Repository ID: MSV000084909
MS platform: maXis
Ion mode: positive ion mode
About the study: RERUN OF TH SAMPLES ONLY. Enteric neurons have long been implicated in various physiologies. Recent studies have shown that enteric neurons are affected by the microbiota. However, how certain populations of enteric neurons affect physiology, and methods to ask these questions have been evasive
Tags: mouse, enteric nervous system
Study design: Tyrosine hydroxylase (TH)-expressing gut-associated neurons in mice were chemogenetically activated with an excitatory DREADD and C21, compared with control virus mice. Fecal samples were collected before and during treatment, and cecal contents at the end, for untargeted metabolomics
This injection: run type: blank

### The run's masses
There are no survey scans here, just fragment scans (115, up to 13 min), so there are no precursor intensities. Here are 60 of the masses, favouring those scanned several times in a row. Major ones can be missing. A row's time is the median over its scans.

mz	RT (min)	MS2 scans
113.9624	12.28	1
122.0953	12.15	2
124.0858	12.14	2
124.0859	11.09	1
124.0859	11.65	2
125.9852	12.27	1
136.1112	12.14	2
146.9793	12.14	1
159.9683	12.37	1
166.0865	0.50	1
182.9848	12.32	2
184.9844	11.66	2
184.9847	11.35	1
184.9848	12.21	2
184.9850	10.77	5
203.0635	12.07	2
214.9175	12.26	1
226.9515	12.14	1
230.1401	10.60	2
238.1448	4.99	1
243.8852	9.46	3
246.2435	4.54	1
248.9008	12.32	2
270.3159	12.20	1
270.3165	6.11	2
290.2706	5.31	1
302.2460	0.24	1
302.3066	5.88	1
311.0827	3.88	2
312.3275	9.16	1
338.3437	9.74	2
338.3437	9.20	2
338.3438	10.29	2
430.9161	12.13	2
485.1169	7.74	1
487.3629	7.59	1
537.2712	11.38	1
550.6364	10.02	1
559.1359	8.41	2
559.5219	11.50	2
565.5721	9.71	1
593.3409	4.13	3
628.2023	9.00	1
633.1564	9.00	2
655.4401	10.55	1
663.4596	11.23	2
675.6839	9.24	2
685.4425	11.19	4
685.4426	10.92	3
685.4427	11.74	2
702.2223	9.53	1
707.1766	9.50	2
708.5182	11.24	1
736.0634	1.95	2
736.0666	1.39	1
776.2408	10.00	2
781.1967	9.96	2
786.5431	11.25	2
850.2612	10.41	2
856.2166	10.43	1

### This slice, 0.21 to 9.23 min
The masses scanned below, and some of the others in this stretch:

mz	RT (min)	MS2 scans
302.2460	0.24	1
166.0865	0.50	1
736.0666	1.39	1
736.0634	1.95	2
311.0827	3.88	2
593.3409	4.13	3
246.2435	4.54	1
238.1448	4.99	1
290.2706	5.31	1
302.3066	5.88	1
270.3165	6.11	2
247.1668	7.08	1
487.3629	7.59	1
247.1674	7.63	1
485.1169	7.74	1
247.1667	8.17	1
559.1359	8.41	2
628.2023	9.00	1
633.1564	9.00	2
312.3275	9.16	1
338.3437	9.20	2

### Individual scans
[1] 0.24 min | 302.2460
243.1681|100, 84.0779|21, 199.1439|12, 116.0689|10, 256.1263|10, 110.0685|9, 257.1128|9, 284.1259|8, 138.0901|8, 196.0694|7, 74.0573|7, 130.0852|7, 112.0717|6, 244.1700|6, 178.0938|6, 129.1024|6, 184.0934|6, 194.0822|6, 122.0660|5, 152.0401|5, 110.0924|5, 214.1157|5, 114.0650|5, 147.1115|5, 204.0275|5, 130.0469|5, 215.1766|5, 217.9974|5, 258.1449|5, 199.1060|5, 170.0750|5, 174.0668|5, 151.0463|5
Best ion formula, uncertain: C15H32N3O3+. A better scan would help confirm this.
Assigned peaks:
- 114.0650: C4H8N3O+
- 116.0689: C5H10NO2+
- 129.1024: C6H13N2O+
- 130.0852: C6H12NO2+
- 138.0901: C8H12NO+
- 147.1115: C6H15N2O2+
- 199.1439: C10H19N2O2+
- 215.1766: C11H23N2O2+ (C4H9NO lost)
- 243.1681: C12H23N2O3+ (C3H9N lost)

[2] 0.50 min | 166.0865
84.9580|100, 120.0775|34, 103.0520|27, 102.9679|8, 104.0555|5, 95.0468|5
Best ion formula, uncertain: C9H12NO2+. A better scan would help confirm this. Much of the strong signal is not assigned to this ion.

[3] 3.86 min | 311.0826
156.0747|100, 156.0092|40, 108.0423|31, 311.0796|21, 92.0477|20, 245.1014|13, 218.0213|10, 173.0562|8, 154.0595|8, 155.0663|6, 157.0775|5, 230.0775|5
[M+H]+ of C12H14N4O4S, probably Sulfadimethoxine, COc1cc(NS(=O)(=O)c2ccc(N)cc2)nc(OC)n1. Likely class: Benzene and substituted derivatives.
Assigned peaks:
- 92.0477: C6H6N+
- 154.0595: C6H8N3O2+
- 156.0747: C6H10N3O2+
- 173.0562: C6H9N2O4+
- 218.0213: C6H8N3O4S+ (C6H7N lost)
- 245.1014: C12H13N4O2+ (H2O2S lost)
- 311.0796: precursor
Candidates for C12H14N4O4S [M+H]+, with the chance of each:
- Sulfadimethoxine, COc1cc(NS(=O)(=O)c2ccc(N)cc2)nc(OC)n1, p=0.79
- sulphamoprine, COc1cc(OC)nc(NS(=O)(=O)c2ccc(N)cc2)n1, p=0.09
- Sulfadoxine, COc1ncnc(NS(=O)(=O)c2ccc(N)cc2)c1OC, p=0.05
- something else, p=0.07

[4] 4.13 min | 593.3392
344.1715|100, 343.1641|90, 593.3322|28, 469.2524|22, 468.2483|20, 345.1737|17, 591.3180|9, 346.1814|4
C33H45N4O6+; most likely C33H44N4O6 as [M+H]+. No structure assigned. Likely class: Tetrapyrroles and derivatives.
Assigned peaks:
- 346.1814: C23H24NO2+
- 469.2524: C28H37O6+
- 593.3322: precursor
Candidates for C33H44N4O6 [M+H]+, with the chance of each:
- CCC1=C(C)C(Cc2[nH]c(C=C3N=C(CC4NC(=O)C(C)C4CC)C(C)=C3CCC(=O)O)c(CCC(=O)O)c2C)NC1=O (in silico), p=0.16
- something else, p=0.84

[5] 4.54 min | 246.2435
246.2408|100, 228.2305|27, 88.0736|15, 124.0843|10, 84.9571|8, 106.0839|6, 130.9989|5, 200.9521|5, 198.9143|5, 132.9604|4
Best ion formula, uncertain: C14H32NO2+. A better scan would help confirm this.
Assigned peaks:
- 88.0736: C4H10NO+
- 106.0839: C4H12NO2+
- 228.2305: C14H30NO+ (H2O lost)
- 246.2408: precursor
Candidates, with the chance of each:
- 2-[decyl(2-hydroxyethyl)amino]ethanol, CCCCCCCCCCN(CCO)CCO as [M+H]+, p=0.24
- Myristic acid, CCCCCCCCCCCCCC(=O)O as [M+NH4]+, p=0.10
- something else, p=0.66

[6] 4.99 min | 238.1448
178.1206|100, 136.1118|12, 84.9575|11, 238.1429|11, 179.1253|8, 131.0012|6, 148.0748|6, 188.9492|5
C13H20NO3+; most likely C13H19NO3 as [M+H]+. No structure assigned.
Assigned peaks:
- 136.1118: C9H14N+
- 148.0748: C9H10NO+ (C4H10O2 lost)
- 178.1206: C11H16NO+ (C2H4O2 lost)
- 238.1429: precursor

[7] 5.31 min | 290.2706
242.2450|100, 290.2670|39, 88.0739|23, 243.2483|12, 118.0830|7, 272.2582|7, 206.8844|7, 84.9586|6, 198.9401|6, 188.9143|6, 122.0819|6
C16H36NO3+; most likely C16H35NO3 as [M+H]+. No structure assigned.
Assigned peaks:
- 88.0739: C4H10NO+
- 122.0819: C4H12NO3+
- 242.2450: C15H32NO+ (CH4O2 lost)
- 272.2582: C16H34NO2+ (H2O lost)
- 290.2670: precursor
Candidates for C16H35NO3 [M+H]+, with the chance of each:
- N,N-bis(2-hydroxyethyl)dodecan-1-amine oxide, CCCCCCCCCCCC[N+]([O-])(CCO)CCO, p=0.46
- something else, p=0.54

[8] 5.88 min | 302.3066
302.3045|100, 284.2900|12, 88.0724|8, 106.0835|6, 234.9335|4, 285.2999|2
Best ion formula, uncertain: C18H40NO2+. A better scan would help confirm this.

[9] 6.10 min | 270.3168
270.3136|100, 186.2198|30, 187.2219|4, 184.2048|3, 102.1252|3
Best ion formula, uncertain: C18H40N+. A better scan would help confirm this.
Assigned peaks:
- 184.2048: C12H26N+ (C6H14 lost)
- 186.2198: C12H28N+ (C6H12 lost)
- 270.3136: precursor

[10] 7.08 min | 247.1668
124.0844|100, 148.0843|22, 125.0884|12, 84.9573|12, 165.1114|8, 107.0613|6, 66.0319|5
Best ion formula, uncertain: C12H19N6+. A better scan would help confirm this. Much of the strong signal is not assigned to this ion.

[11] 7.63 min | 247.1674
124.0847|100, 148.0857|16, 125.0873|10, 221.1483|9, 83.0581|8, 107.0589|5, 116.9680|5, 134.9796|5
Best ion formula, uncertain: C12H19N6+.
Assigned peaks:
- 83.0581: C4H7N2+
- 107.0589: C6H7N2+
- 124.0847: C6H10N3+
- 148.0857: C8H10N3+ (C4H9N3 lost)
- 221.1483: C10H17N6+ (C2H2 lost)

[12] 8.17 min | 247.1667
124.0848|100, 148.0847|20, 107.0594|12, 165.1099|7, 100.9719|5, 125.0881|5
Best ion formula, uncertain: C12H19N6+.
Assigned peaks:
- 107.0594: C6H7N2+
- 124.0848: C6H10N3+
- 148.0847: C8H10N3+ (C4H9N3 lost)

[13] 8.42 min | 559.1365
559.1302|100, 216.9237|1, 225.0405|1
Likely siloxane background ion. A better scan would help confirm this.

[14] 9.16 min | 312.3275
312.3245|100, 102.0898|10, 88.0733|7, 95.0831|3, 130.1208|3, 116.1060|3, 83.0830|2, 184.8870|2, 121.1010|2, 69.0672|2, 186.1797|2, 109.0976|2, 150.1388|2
C20H42NO+; most likely C20H41NO as [M+H]+. No structure assigned.

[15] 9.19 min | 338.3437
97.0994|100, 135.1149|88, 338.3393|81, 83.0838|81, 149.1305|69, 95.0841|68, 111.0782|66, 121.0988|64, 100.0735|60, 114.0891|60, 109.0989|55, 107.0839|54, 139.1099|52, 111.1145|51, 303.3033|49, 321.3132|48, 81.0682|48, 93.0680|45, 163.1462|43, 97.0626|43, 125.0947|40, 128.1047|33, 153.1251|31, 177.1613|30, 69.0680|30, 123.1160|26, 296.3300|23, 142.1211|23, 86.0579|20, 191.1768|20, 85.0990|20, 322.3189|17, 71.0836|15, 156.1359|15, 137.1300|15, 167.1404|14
C22H44NO+; most likely C22H43NO as [M+H]+. No structure assigned. Likely class: Fatty Acyls.
Assigned peaks:
- 69.0680: C5H9+
- 71.0836: C5H11+
- 81.0682: C6H9+
- 83.0838: C6H11+
- 85.0990: C6H13+
- 86.0579: C4H8NO+
- 93.0680: C7H9+
- 95.0841: C7H11+
- 97.0626: C6H9O+
- 97.0994: C7H13+
- 100.0735: C5H10NO+
- 107.0839: C8H11+
- 109.0989: C8H13+
- 111.0782: C7H11O+
- 111.1145: C8H15+
- 114.0891: C6H12NO+
- 121.0988: C9H13+
- 123.1160: C9H15+
- 125.0947: C8H13O+
- 128.1047: C7H14NO+
- 135.1149: C10H15+
- 137.1300: C10H17+
- 139.1099: C9H15O+
- 142.1211: C8H16NO+
- 149.1305: C11H17+
- 153.1251: C10H17O+
- 156.1359: C9H18NO+
- 163.1462: C12H19+
- 167.1404: C11H19O+
- 177.1613: C13H21+
- 296.3300: C20H42N+ (C2H2O lost)
- 303.3033: C22H39+ (H2O + NH3 lost)
- 321.3132: C22H41O+ (NH3 lost)
- 338.3393: precursor

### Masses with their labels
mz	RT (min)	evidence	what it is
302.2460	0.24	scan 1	tentatively C15H32N3O3+
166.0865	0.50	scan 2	tentatively C9H12NO2+ (the spectrum may be mixed)
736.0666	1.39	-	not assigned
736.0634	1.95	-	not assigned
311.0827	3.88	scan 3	likely Sulfadimethoxine, C12H14N4O4S [M+H]+, often an added standard
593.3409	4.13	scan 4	probably C33H44N4O6 [M+H]+
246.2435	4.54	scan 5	tentatively C14H32NO2+
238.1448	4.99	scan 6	probably C13H19NO3 [M+H]+
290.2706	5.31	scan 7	probably C16H35NO3 [M+H]+
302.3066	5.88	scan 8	tentatively C18H40NO2+
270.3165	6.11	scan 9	tentatively C18H40N+
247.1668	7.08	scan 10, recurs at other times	tentatively C12H19N6+ (the spectrum may be mixed) (perhaps background, or a peak's tail)
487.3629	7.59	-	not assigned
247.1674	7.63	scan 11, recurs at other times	tentatively C12H19N6+ (perhaps background, or a peak's tail)
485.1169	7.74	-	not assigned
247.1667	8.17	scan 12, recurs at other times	tentatively C12H19N6+ (perhaps background, or a peak's tail)
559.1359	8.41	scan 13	probably a siloxane background ion
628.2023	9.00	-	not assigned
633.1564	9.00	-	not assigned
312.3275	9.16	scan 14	probably C20H41NO [M+H]+
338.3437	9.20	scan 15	probably C22H43NO [M+H]+